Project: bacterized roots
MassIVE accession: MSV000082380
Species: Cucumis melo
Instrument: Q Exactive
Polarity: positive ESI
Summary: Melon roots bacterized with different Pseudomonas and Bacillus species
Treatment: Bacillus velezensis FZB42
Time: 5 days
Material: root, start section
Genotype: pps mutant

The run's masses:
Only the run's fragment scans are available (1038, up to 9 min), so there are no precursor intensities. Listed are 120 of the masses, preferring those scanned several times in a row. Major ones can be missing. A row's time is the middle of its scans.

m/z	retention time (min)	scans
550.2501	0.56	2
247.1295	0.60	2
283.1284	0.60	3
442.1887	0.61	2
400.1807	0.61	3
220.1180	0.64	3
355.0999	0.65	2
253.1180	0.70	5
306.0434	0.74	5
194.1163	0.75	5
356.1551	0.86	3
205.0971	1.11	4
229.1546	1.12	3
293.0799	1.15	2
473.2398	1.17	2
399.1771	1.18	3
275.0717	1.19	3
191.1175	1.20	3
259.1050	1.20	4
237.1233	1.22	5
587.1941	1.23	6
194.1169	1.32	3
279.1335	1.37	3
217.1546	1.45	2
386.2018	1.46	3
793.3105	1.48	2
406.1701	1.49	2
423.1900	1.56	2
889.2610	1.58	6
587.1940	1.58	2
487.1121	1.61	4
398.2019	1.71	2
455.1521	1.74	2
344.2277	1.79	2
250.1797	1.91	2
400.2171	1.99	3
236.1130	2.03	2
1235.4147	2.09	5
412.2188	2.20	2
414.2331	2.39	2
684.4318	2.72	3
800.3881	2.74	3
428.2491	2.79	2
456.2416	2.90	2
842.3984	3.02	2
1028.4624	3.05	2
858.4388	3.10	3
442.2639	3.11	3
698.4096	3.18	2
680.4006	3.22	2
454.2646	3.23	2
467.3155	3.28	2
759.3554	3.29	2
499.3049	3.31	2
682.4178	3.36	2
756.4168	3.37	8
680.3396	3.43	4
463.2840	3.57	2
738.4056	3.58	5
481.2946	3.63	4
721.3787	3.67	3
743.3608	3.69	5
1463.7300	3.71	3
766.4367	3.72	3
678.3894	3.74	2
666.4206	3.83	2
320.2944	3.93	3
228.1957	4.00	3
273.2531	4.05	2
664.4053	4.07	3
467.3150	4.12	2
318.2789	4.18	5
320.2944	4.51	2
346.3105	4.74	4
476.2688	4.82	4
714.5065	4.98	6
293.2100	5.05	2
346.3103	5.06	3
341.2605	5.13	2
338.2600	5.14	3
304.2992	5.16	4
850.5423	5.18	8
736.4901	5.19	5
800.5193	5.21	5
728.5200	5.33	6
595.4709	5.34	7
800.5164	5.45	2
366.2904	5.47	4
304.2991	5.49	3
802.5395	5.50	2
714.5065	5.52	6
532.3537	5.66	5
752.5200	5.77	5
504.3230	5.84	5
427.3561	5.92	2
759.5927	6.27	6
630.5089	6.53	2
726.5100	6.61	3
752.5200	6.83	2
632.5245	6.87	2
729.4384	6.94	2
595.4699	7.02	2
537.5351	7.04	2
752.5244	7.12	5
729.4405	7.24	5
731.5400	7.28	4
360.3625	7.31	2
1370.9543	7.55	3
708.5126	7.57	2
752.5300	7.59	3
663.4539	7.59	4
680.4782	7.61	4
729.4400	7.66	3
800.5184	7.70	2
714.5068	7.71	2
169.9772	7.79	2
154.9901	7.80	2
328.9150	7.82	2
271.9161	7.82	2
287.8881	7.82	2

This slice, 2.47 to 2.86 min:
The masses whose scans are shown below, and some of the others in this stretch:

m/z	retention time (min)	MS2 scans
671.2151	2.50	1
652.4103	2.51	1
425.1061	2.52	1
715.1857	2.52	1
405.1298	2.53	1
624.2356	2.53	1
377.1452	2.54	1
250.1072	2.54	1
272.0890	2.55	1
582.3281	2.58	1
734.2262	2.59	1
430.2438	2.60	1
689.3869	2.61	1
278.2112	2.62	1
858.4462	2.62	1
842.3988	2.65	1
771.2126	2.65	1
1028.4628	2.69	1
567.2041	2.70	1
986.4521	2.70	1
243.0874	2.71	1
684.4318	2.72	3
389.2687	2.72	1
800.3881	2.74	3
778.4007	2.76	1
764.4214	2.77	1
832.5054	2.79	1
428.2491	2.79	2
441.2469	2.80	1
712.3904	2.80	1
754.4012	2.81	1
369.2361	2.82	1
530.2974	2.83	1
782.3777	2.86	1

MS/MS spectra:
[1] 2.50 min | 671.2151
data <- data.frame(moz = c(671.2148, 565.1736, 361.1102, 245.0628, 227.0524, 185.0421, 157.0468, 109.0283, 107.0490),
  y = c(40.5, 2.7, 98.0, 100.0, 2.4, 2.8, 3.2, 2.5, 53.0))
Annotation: Ion C28H40NaO17+, likely [M+Na]+ of C28H40O17; structure open. Confidence 0.99.
Assigned peaks:
107.0490 C7H7O+
245.0628 C8H14NaO7+
361.1102 C13H22NaO10+
671.2148 precursor

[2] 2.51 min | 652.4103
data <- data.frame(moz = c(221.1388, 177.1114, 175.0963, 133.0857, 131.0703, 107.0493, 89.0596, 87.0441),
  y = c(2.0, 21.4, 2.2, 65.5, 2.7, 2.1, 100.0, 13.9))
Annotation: Formula C28H58O15, ion [M+NH4]+. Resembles HO-PEG14-OH (O(CCOCCOCCO)CCOCCOCCOCCOCCOCCOCCOCCOCCOCCOCCO) but not peak for peak; possibly an isomer.
Assigned peaks:
87.0441 C4H7O2+
89.0596 C4H9O2+
131.0703 C6H11O3+
133.0857 C6H13O3+
175.0963 C8H15O4+
177.1114 C8H17O4+
221.1388 C10H21O5+

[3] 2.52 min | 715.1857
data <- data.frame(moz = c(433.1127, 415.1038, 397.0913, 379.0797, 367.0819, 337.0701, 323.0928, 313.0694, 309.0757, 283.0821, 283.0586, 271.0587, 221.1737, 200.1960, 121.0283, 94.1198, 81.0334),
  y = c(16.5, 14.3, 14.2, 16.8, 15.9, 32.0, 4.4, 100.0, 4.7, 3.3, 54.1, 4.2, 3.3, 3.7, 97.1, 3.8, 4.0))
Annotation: Ion C34H35O17+, likely [M+H]+ of C34H34O17; structure open. Confidence 0.99. Likely class: Flavonoids.
Possible structures for C34H34O17 [M+H]+ (probability):
O=C(OCC1OC(OC2C(c3c(O)cc4oc(-c5ccc(O)cc5)cc(=O)c4c3O)OC(CO)C(O)C2O)C(O)C(O)C1O)c1ccc(O)cc1 (in silico) (0.15)
O=C(OCC1OC(Oc2cc3oc(-c4ccc(O)cc4)cc(=O)c3c(O)c2C2OC(CO)C(O)C(O)C2O)C(O)C(O)C1O)c1ccc(O)cc1 (in silico) (0.06)
something else (0.79)
Assigned peaks:
121.0283 C7H5O2+
271.0587 C15H11O5+
283.0586 C16H11O5+
309.0757 C18H13O5+
313.0694 C17H13O6+
337.0701 C19H13O6+
367.0819 C20H15O7+
379.0797 C21H15O7+
397.0913 C21H17O8+
415.1038 C21H19O9+
433.1127 C21H21O10+

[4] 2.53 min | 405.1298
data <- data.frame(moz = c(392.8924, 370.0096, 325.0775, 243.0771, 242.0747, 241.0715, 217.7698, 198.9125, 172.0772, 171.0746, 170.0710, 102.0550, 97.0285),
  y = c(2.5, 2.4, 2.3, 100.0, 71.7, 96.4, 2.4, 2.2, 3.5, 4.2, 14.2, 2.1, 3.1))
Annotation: Neutral losses: C6H10O5 to 243.0771. By mass alone: 170.0710 C10H8N3+. Formula: undetermined. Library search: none.

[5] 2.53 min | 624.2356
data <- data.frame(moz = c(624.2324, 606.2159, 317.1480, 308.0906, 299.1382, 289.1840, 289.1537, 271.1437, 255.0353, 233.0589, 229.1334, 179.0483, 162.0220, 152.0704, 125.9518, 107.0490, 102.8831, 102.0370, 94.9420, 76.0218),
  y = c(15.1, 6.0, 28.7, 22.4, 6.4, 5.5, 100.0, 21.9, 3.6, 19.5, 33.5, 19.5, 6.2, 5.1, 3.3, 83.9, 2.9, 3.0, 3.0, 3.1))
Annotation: By mass alone: 152.0704 C8H10NO2+, 107.0490 C7H7O+. Formula: undetermined. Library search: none.

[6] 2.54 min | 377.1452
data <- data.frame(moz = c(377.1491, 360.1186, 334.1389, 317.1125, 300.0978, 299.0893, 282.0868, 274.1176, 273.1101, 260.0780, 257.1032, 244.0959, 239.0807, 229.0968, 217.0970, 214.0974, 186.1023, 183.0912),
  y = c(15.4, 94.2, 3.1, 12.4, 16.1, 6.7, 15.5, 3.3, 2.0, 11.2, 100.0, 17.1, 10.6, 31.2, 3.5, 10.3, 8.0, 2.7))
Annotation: Composition C17H21N4O6+; not identified further. Confidence 1.00. Likely class: Pteridines and derivatives.
Assigned peaks:
186.1023 C11H12N3+
214.0974 C12H12N3O+
229.0968 C13H13N2O2+
239.0807 C14H11N2O2+
244.0959 C14H14NO3+
257.1032 C13H13N4O2+
260.0780 C13H12N2O4+•
282.0868 C15H12N3O3+
300.0978 C15H14N3O4+
317.1125 C16H17N2O5+
360.1186 C17H18N3O6+
377.1491 precursor

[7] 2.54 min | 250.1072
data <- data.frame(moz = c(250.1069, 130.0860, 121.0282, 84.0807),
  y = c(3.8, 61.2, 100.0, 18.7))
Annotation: Ion C13H16NO4+, likely [M+H]+ of C13H15NO4; structure open. Confidence 0.98.
Possible structures for C13H15NO4 [M+H]+ (probability):
1-(4-hydroxybenzoyl)piperidine-2-carboxylic acid, O=C(O)C1CCCCN1C(=O)c1ccc(O)cc1 (0.12)
1-(4-hydroxybenzoyl)-2-methylpyrrolidine-2-carboxylic acid, CC1(C(=O)O)CCCN1C(=O)c1ccc(O)cc1 (0.05)
something else (0.83)
Assigned peaks:
84.0807 C5H10N+
121.0282 C7H5O2+
130.0860 C6H12NO2+
250.1069 precursor

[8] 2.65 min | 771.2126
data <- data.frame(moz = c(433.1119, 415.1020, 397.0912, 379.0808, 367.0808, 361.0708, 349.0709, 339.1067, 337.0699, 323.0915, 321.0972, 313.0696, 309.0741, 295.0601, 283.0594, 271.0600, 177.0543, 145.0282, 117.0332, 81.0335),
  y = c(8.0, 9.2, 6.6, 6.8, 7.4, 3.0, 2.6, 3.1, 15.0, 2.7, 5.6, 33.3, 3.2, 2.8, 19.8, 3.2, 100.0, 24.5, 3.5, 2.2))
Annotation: Composition C37H39O18+; not identified further. Confidence 1.00. Likely class: Flavonoids.
Assigned peaks:
145.0282 C9H5O2+
177.0543 C10H9O3+
283.0594 C16H11O5+
313.0696 C17H13O6+
321.0972 C16H17O7+
337.0699 C19H13O6+
367.0808 C20H15O7+
379.0808 C21H15O7+
397.0912 C21H17O8+
415.1020 C21H19O9+
433.1119 C21H21O10+

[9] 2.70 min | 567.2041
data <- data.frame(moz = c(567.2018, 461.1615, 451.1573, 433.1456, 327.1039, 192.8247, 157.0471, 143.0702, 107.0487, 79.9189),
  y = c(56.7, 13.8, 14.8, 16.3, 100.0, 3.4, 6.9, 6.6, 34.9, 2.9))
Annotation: Ion C25H36NaO13+, likely [M+Na]+ of C25H36O13; structure open. Confidence 0.91.
Assigned peaks:
107.0487 C7H7O+
143.0702 C7H11O3+
157.0471 C5H10NaO4+
327.1039 C13H20NaO8+
433.1456 C20H26NaO9+
461.1615 C18H30NaO12+
567.2018 precursor

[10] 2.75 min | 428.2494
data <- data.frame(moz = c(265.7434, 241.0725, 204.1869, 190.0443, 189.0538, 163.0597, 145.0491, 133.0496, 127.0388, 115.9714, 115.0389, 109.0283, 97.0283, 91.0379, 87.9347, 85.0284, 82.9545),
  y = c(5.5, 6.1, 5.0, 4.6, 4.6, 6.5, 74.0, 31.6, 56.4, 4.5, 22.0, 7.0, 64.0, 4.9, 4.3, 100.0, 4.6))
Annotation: Ion C18H38NO10+, likely [M+NH4]+ of C18H34O10; structure open. Confidence 0.99. Likely class: Fatty Acyls.
Assigned peaks:
85.0284 C4H5O2+
91.0379 C3H7O3+
97.0283 C5H5O2+
109.0283 C6H5O2+
115.0389 C5H7O3+
127.0388 C6H7O3+
133.0496 C5H9O4+
145.0491 C6H9O4+
163.0597 C6H11O5+
189.0538 C11H9O3+

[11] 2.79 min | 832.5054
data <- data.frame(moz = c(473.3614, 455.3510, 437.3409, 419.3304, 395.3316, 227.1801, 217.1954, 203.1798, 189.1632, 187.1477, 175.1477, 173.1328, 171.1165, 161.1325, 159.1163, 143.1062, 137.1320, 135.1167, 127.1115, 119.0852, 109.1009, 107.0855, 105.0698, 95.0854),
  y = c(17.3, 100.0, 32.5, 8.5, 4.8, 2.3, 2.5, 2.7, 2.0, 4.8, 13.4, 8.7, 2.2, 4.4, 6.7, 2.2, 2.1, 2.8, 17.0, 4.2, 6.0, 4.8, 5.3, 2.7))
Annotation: Ion C42H74NO15+, likely [M+NH4]+ of C42H70O15; structure open. Confidence 0.95. Likely class: Steroids and steroid derivatives.
Assigned peaks:
105.0698 C8H9+
107.0855 C8H11+
109.1009 C8H13+
119.0852 C9H11+
127.1115 C8H15O+
159.1163 C12H15+
161.1325 C12H17+
173.1328 C13H17+
175.1477 C13H19+
187.1477 C14H19+
395.3316 C28H43O+
419.3304 C30H43O+
437.3409 C30H45O2+
455.3510 C30H47O3+
473.3614 C30H49O4+

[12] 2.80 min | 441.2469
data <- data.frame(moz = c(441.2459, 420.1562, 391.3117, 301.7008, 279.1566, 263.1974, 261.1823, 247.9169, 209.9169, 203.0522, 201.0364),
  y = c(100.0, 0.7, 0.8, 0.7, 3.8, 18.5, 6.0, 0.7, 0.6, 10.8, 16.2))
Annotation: Ion C21H38NaO8+, likely [M+Na]+ of C21H38O8; structure open. Confidence 0.99.
Assigned peaks:
201.0364 C6H10NaO6+
203.0522 C6H12NaO6+
261.1823 C15H26NaO2+
263.1974 C15H28NaO2+
279.1566 C14H24NaO4+
441.2459 precursor

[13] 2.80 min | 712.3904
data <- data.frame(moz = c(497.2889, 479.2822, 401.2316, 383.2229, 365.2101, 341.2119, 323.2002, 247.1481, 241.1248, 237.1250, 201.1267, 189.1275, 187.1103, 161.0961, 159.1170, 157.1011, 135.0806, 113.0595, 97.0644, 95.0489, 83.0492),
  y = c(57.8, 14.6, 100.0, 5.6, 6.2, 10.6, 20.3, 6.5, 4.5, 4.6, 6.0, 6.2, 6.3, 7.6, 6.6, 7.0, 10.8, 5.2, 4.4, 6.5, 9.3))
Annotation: Ion C36H58NO13+, likely [M+NH4]+ of C36H54O13; structure open. Confidence 0.95. Likely class: Steroids and steroid derivatives.
Assigned peaks:
83.0492 C5H7O+
95.0489 C6H7O+
97.0644 C6H9O+
113.0595 C6H9O2+
135.0806 C9H11O+
157.1011 C12H13+
159.1170 C12H15+
161.0961 C11H13O+
189.1275 C13H17O+
201.1267 C14H17O+
247.1481 C19H19+
323.2002 C22H27O2+
341.2119 C22H29O3+
365.2101 C24H29O3+
383.2229 C24H31O4+
401.2316 C24H33O5+
479.2822 C23H43O10+

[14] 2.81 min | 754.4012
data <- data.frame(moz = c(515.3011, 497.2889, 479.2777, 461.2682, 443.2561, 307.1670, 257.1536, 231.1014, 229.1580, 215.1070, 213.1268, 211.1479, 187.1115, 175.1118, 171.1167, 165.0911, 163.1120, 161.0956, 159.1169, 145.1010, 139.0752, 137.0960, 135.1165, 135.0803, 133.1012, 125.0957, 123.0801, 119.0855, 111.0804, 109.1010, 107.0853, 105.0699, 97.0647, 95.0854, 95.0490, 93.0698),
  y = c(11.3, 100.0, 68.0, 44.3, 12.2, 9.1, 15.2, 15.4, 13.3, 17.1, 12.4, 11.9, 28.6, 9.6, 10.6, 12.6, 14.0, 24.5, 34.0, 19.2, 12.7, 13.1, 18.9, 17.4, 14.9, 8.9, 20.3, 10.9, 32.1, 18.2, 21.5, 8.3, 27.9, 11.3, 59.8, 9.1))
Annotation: Ion formula probably C38H60NO14+. Confidence 0.76.
Assigned peaks:
93.0698 C7H9+
95.0490 C6H7O+
95.0854 C7H11+
97.0647 C6H9O+
105.0699 C8H9+
107.0853 C8H11+
109.1010 C8H13+
111.0804 C7H11O+
119.0855 C9H11+
123.0801 C8H11O+
125.0957 C8H13O+
133.1012 C10H13+
135.0803 C9H11O+
135.1165 C10H15+
137.0960 C9H13O+
139.0752 C8H11O2+
145.1010 C11H13+
159.1169 C12H15+
161.0956 C11H13O+
163.1120 C11H15O+
165.0911 C10H13O2+
171.1167 C13H15+
175.1118 C12H15O+
187.1115 C13H15O+
211.1479 C16H19+
213.1268 C15H17O+
215.1070 C14H15O2+
229.1580 C16H21O+
231.1014 C14H15O3+
257.1536 C17H21O2+
497.2889 C30H41O6+
515.3011 C30H43O7+

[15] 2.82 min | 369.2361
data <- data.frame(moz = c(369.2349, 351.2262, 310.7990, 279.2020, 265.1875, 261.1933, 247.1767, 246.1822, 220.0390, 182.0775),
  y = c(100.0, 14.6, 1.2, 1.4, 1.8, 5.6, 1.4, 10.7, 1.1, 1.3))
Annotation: Neutral losses: H2O to 351.2262. Formula candidates: C17H34N2NaO5+ 0.15. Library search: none.

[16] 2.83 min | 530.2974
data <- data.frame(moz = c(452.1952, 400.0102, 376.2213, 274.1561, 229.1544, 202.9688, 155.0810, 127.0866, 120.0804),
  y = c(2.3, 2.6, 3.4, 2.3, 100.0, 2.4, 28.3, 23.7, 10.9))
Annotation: Ion C27H40N5O6+, likely [M+H]+ of C27H39N5O6; structure open. Confidence 0.96.
Possible structures for C27H39N5O6 [M+H]+ (probability):
CCC(C)C(NC(=O)C1CCCN1C(=O)C(Cc1ccccc1)NC(=O)C1CCCN1C(=O)CN)C(=O)O (0.49)
CC(C)CC(NC(=O)C1CCCN1C(=O)C(Cc1ccccc1)NC(=O)C1CCCN1C(=O)CN)C(=O)O (0.21)
something else (0.30)
Assigned peaks:
120.0804 C8H10N+
127.0866 C6H11N2O+
155.0810 C7H11N2O2+
229.1544 C11H21N2O3+

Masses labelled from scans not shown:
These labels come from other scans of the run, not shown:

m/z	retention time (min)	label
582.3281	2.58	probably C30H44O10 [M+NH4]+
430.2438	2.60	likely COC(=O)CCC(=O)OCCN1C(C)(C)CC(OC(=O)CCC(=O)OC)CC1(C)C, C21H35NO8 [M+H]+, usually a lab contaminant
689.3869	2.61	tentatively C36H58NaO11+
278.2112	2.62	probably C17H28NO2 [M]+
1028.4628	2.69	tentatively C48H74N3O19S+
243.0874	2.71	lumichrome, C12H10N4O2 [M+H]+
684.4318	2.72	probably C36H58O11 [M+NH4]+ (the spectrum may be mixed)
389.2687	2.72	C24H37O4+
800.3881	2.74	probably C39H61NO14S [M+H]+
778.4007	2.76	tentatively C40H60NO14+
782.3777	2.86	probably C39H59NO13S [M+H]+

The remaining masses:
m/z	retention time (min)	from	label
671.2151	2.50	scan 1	probably C28H40O17 [M+Na]+
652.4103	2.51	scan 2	tentatively HO-PEG14-OH or an isomer, C28H58O15 [M+NH4]+, usually a lab contaminant
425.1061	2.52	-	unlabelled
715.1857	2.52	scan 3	probably C34H34O17 [M+H]+
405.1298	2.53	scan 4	unlabelled
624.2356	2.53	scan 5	unlabelled
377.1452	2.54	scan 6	C17H21N4O6+
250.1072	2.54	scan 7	probably C13H15NO4 [M+H]+
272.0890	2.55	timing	probably [M+Na]+ of the molecule that gives 250.1072 (C13H15NO4)
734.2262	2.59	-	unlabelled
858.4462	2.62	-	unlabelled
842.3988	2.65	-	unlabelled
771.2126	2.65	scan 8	C37H39O18+
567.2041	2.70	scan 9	probably C25H36O13 [M+Na]+
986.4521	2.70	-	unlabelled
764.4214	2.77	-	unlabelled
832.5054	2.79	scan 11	probably C42H70O15 [M+NH4]+
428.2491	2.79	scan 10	probably C18H34O10 [M+NH4]+
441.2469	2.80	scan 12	probably C21H38O8 [M+Na]+
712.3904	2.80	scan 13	probably C36H54O13 [M+NH4]+
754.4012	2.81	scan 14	tentatively C38H60NO14+
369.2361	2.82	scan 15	unlabelled
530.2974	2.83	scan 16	probably C27H39N5O6 [M+H]+

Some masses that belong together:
- At 2.54 min, 2 masses probably come from one molecule, C13H15NO4: 250.1072 [M+H]+ and 272.0890 [M+Na]+.